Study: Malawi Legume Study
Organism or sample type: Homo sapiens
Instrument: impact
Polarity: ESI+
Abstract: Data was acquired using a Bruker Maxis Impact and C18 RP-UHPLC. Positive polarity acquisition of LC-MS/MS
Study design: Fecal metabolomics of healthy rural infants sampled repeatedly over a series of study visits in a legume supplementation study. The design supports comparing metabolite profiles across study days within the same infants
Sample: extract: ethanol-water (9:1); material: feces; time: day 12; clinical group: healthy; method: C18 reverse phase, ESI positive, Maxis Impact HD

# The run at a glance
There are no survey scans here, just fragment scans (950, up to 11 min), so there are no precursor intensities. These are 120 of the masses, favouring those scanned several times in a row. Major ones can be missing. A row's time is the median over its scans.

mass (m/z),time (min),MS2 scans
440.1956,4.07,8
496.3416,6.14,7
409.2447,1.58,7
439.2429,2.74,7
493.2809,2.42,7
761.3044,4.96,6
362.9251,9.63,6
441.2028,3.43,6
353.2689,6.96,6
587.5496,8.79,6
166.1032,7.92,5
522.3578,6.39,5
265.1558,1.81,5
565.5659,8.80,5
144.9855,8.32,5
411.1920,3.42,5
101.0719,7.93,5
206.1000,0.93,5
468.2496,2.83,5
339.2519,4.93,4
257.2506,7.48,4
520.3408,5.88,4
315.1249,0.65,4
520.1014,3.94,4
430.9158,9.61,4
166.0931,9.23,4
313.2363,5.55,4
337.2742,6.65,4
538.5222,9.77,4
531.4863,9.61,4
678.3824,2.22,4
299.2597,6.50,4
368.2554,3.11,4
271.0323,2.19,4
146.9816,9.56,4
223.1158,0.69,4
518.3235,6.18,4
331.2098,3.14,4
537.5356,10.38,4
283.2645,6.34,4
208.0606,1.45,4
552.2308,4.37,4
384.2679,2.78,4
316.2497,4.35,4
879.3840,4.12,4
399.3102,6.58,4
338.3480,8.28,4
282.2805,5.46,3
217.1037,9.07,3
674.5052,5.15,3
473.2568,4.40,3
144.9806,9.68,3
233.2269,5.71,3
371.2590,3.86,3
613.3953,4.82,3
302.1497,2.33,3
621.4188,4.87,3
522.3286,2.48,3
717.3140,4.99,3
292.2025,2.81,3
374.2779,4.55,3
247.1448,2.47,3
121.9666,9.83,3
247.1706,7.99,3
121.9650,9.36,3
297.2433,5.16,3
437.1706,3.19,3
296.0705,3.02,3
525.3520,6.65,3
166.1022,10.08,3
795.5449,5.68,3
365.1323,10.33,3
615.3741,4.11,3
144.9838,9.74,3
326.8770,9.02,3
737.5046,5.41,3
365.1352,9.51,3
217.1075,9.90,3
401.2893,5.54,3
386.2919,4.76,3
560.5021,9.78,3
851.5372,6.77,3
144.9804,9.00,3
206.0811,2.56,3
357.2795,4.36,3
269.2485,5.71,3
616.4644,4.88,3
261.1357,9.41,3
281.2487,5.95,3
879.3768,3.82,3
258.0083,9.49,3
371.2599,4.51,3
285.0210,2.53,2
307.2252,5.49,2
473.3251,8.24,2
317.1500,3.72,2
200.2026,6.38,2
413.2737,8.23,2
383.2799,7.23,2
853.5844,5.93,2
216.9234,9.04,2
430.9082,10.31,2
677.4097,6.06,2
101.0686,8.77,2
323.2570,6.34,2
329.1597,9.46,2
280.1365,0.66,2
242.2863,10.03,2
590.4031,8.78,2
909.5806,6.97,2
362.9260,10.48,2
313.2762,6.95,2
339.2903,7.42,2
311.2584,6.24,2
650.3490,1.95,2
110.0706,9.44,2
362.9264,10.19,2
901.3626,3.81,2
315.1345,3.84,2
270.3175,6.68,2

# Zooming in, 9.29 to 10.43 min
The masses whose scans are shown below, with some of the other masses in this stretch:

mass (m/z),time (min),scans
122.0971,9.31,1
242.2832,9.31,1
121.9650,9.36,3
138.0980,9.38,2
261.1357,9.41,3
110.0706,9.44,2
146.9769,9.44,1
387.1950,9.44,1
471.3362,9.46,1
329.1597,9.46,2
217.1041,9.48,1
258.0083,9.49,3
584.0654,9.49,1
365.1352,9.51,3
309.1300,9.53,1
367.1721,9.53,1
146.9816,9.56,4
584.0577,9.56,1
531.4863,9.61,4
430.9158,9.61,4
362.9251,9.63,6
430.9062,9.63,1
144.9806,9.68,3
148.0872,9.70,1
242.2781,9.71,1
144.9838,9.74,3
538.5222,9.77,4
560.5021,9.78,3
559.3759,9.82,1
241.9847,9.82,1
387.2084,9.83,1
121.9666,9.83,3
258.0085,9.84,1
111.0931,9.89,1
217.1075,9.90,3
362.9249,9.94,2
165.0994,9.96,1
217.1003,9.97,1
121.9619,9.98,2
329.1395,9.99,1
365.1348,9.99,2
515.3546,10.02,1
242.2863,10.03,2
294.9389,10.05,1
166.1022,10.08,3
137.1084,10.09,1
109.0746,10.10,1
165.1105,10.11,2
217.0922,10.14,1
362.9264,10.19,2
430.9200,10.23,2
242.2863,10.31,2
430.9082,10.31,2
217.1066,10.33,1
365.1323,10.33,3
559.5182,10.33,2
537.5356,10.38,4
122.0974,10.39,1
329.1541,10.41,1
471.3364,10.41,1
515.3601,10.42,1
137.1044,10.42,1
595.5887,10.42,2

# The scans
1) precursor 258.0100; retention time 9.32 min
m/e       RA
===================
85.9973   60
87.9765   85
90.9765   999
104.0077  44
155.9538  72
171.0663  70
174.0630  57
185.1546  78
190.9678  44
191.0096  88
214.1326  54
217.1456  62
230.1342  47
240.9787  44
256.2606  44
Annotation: Likely inorganic or metal-containing ion. Estimated probability 0.80.

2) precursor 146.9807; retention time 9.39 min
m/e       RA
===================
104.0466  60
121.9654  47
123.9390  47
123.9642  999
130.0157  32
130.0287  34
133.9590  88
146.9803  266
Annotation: Likely inorganic or metal-containing ion. Estimated probability 0.80.

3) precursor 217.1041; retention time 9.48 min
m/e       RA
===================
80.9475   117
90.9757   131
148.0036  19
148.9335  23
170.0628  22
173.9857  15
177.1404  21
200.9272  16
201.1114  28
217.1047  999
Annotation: Likely inorganic or metal-containing ion. A better scan would help confirm this. Estimated probability 0.60.

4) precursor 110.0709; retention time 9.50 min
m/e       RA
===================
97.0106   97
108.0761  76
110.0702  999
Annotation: Ion formula C5H8N3+; adduct and structure open. A better scan would help confirm this.

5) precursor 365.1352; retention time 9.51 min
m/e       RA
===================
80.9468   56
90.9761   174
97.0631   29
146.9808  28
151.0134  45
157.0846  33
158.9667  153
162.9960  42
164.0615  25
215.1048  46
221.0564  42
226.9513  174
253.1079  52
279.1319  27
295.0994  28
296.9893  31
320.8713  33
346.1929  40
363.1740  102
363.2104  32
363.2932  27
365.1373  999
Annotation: Tentative composition C20H22NaO5+. A better scan would help confirm this.

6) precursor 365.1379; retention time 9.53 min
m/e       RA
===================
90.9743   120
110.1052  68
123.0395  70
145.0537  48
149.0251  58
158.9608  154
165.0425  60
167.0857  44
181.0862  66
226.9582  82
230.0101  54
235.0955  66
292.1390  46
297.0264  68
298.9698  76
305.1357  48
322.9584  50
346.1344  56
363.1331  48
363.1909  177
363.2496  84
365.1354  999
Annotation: Tentative composition C20H22NaO5+. A better scan would help confirm this.

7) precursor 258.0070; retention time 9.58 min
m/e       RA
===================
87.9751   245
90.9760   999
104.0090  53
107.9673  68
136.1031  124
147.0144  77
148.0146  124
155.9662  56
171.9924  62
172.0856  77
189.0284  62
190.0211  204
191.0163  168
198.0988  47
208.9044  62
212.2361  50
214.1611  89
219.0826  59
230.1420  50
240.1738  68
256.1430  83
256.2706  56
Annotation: Likely inorganic or metal-containing ion. A better scan would help confirm this. Estimated probability 0.72.

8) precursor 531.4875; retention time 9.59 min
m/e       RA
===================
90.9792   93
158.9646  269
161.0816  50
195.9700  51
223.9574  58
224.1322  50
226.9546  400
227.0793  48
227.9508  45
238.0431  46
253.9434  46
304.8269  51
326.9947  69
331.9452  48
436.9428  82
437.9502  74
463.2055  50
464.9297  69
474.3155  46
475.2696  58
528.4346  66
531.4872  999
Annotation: Ion formula C32H64N2NaO2+; adduct and structure open. Another ion of the same compound would help confirm this.

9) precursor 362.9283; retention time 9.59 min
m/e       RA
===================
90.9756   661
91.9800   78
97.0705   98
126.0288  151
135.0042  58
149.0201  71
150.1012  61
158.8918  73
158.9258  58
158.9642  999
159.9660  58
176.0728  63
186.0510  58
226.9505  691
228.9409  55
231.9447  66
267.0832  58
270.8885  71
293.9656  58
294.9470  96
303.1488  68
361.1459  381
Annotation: Likely salt cluster ion. A better scan would help confirm this. Estimated probability 0.61.

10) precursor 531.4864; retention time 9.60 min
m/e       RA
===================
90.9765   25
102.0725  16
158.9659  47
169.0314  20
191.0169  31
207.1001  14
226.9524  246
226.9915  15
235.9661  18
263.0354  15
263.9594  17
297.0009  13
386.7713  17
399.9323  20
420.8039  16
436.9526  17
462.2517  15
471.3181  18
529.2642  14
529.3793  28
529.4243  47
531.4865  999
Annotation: Ion formula C32H64N2NaO2+; adduct and structure open. Another ion of the same compound would help confirm this.

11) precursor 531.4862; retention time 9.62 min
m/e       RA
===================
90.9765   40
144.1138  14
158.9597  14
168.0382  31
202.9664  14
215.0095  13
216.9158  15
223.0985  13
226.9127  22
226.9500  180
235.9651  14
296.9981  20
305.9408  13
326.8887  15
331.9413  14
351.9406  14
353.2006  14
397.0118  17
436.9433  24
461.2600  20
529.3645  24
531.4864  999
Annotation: Ion formula C32H64N2NaO2+; adduct and structure open. Another ion of the same compound would help confirm this.

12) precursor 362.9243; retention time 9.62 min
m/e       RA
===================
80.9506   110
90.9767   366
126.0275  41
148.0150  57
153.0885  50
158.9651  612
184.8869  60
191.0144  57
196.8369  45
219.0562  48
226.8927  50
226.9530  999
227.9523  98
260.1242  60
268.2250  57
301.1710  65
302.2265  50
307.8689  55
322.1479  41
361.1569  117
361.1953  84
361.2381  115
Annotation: Likely salt cluster ion. Estimated probability 0.80.

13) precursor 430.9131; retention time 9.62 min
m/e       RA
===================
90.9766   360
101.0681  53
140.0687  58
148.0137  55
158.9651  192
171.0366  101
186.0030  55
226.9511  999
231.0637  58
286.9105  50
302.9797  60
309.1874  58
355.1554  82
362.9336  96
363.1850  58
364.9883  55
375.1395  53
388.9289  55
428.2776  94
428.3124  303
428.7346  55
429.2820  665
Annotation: Likely salt cluster ion. A better scan would help confirm this. Estimated probability 0.76.

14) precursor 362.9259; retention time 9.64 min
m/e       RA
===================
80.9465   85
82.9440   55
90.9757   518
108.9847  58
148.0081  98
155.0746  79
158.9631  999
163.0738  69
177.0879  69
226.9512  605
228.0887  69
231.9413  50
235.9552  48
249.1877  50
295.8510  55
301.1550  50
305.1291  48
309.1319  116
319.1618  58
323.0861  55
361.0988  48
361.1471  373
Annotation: Likely salt cluster ion. Estimated probability 0.80.

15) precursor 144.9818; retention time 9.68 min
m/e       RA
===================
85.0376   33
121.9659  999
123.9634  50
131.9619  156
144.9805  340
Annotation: Likely inorganic or metal-containing ion. Estimated probability 0.80.

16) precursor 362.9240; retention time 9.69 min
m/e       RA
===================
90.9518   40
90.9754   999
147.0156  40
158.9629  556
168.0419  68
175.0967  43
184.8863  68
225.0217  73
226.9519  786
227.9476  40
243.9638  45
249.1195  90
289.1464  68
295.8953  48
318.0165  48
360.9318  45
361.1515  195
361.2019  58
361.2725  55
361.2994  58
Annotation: Likely salt cluster ion. Estimated probability 0.80.

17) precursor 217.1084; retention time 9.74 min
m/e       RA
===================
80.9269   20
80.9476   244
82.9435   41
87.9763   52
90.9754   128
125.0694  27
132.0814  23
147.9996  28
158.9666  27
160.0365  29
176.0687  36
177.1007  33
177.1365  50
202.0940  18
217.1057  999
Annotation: Likely inorganic or metal-containing ion. A better scan would help confirm this. Estimated probability 0.61.

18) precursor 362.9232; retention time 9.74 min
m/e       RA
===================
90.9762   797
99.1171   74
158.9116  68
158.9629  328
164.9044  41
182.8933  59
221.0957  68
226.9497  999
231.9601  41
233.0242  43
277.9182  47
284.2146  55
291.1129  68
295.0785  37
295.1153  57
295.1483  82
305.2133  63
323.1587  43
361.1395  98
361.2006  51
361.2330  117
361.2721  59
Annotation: Likely salt cluster ion. Estimated probability 0.80.

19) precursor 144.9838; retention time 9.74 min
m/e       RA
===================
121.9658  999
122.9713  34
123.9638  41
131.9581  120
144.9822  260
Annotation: Tentative composition C5H2N2NaS+. A better scan would help confirm this. Much of the strong signal is not assigned to this ion.

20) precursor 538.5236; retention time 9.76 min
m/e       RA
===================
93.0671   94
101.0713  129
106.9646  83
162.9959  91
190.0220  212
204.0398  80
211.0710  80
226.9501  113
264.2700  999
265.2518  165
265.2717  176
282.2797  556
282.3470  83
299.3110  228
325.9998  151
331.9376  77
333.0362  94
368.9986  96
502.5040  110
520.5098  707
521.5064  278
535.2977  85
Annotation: Tentative composition C34H68NO3+. Estimated probability 0.80. Likely class: Sphingolipids.
Peak formulas, by exact mass: m/z 264.2700 C18H34N+; m/z 265.2518 C18H33O+; m/z 282.2797 C18H36NO+; m/z 520.5098 C34H66NO2+ loss of H2O

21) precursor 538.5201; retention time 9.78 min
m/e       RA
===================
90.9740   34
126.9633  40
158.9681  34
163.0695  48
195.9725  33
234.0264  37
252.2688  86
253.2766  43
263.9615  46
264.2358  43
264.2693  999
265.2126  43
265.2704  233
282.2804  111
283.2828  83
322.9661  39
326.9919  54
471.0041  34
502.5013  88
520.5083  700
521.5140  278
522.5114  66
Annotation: Cer 18:1;O2/16:0, C34H67NO3, [M+H]+; ceramide by its class-specific fragments.
Peak formulas, by exact mass: m/z 252.2688 C17H34N+; m/z 264.2693 C18H34N+; m/z 282.2804 C18H36NO+; m/z 502.5013 C34H64NO+ loss of 2 H2O; m/z 520.5083 C34H66NO2+ loss of H2O

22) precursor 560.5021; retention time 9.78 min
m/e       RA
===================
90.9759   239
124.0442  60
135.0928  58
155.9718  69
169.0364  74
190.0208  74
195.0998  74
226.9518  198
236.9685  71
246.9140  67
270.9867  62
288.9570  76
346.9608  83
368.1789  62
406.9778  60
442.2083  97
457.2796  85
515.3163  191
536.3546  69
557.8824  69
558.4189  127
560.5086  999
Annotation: Appears at about the same time as scan 21, and together they fit one molecule, C34H67NO3, as [M+H]+ there and [M+Na]+ here. From this scan alone: Tentative composition C36H66NO3+. A better scan would help confirm this.

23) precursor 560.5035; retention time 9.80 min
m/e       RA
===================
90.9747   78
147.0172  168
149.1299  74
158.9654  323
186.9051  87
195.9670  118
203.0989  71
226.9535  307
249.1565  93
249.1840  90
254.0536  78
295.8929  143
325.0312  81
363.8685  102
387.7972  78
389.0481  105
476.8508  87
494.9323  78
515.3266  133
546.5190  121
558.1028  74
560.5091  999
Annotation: Comes out with scan 21, and the two masses fit one molecule, C34H67NO3, as [M+H]+ there and [M+Na]+ here. From this scan alone: Tentative composition C36H66NO3+. A better scan would help confirm this.

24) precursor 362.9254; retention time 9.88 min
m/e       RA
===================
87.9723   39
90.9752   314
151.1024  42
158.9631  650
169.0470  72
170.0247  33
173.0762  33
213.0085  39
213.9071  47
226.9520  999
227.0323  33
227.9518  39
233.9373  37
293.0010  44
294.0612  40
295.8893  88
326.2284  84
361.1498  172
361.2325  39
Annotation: Likely salt cluster ion. Estimated probability 0.80.

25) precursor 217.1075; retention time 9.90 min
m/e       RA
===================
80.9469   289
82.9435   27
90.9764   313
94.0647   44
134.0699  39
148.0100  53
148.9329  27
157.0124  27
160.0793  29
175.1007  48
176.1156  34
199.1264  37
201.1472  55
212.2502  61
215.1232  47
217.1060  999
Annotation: Likely inorganic or metal-containing ion. Estimated probability 0.80.

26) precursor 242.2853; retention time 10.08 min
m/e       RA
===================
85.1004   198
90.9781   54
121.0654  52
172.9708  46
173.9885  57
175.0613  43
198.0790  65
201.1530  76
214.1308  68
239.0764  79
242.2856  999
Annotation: Tentative composition C16H36N+.

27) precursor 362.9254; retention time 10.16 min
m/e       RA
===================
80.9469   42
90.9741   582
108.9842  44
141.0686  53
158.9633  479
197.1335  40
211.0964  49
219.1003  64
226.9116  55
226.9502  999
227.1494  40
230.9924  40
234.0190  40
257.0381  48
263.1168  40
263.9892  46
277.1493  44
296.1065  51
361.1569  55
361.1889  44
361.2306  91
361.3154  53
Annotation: Likely salt cluster ion. Estimated probability 0.80.

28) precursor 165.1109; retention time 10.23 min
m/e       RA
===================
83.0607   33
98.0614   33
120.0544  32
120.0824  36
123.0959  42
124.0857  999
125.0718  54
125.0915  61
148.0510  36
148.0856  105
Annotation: Tentative composition C6H14N4Na+. Another ion of the same compound would help confirm this. Estimated probability 0.78.
Peak formulas, by exact mass: m/z 124.0857 C4H11N3Na+ loss of C2H3N; m/z 148.0856 C6H11N3Na+ loss of NH3

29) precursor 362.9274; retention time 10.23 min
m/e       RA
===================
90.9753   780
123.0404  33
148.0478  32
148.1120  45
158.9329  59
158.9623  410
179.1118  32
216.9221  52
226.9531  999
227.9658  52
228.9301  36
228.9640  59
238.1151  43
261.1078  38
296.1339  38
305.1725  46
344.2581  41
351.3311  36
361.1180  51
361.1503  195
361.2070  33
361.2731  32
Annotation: Likely salt cluster ion. Estimated probability 0.80.

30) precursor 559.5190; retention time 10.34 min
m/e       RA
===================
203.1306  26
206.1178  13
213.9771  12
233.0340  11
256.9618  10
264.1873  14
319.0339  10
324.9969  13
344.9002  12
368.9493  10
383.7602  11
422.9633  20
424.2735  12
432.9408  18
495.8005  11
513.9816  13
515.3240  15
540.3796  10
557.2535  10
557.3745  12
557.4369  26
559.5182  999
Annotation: Tentative composition C34H68N2NaO2+. Another ion of the same compound would help confirm this.

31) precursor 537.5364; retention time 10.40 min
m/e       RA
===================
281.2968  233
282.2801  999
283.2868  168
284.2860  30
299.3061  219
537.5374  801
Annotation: [M+H]+ of C34H68N2O2; a weak lead is N-[2-(hexadecanoylamino)ethyl]hexadecanamide, CCCCCCCCCCCCCCCC(=O)NCCNC(=O)CCCCCCCCCCCCCCC or something close to it. Estimated probability 0.68. Likely class: Fatty Acyls.
Peak formulas, by exact mass: m/z 281.2968 C18H37N2+; m/z 282.2801 C18H36NO+; m/z 299.3061 C18H39N2O+; m/z 537.5374 precursor

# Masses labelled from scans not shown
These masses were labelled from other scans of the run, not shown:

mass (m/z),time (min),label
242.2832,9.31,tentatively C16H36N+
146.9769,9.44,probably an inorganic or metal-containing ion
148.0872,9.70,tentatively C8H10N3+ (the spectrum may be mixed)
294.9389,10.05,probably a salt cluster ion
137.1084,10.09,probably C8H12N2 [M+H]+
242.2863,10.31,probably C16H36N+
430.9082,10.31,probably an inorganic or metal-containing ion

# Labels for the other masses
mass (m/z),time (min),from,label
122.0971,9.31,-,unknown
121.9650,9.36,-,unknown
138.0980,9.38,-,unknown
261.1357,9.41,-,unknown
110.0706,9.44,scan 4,probably C5H8N3+
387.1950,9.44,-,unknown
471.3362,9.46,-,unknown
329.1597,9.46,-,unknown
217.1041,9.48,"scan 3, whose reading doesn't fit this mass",unknown
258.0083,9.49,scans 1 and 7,probably an inorganic or metal-containing ion
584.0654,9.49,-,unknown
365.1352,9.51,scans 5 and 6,tentatively C20H22NaO5+
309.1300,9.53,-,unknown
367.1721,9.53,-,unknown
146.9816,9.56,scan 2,probably an inorganic or metal-containing ion
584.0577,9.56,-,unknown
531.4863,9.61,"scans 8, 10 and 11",probably C32H64N2NaO2+
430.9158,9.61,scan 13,probably a salt cluster ion
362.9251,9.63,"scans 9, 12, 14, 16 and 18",probably a salt cluster ion
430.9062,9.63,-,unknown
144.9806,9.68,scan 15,probably an inorganic or metal-containing ion
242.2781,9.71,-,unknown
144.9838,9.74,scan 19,tentatively C5H2N2NaS+ (the spectrum may be mixed)
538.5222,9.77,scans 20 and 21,"Cer 18:1;O2/16:0, C34H67NO3 [M+H]+"
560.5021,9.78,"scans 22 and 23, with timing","tentatively C36H66NO3+, though it may just be [M+Na]+ of the molecule that gives 538.5222 (Cer 18:1;O2/16:0)"
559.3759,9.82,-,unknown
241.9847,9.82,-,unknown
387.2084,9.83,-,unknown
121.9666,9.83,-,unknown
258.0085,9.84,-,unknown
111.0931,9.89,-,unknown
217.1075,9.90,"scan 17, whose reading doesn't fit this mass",unknown
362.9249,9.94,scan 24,probably a salt cluster ion
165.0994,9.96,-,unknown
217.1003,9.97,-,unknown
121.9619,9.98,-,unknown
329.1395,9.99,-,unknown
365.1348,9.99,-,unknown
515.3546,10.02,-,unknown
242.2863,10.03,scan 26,tentatively C16H36N+
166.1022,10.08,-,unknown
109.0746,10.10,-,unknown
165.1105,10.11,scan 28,tentatively C6H14N4Na+
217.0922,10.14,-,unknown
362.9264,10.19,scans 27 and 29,probably a salt cluster ion
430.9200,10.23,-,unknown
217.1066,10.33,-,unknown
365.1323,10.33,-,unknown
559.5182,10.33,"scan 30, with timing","probably [M+Na]+ of the molecule that gives 537.5356 (tentatively N-[2-(hexadecanoylamino)ethyl]hexadecanamide or an isomer), usually a lab contaminant"
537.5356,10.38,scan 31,"tentatively N-[2-(hexadecanoylamino)ethyl]hexadecanamide or an isomer, C34H68N2O2 [M+H]+, usually a lab contaminant"
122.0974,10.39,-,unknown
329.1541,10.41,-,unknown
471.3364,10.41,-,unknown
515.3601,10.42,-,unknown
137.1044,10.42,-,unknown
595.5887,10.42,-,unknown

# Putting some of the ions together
- At 10.38 min, 2 masses probably come from one molecule, tentatively N-[2-(hexadecanoylamino)ethyl]hexadecanamide or an isomer (C34H68N2O2), usually a lab contaminant: 537.5356 [M+H]+ and 559.5182 [M+Na]+.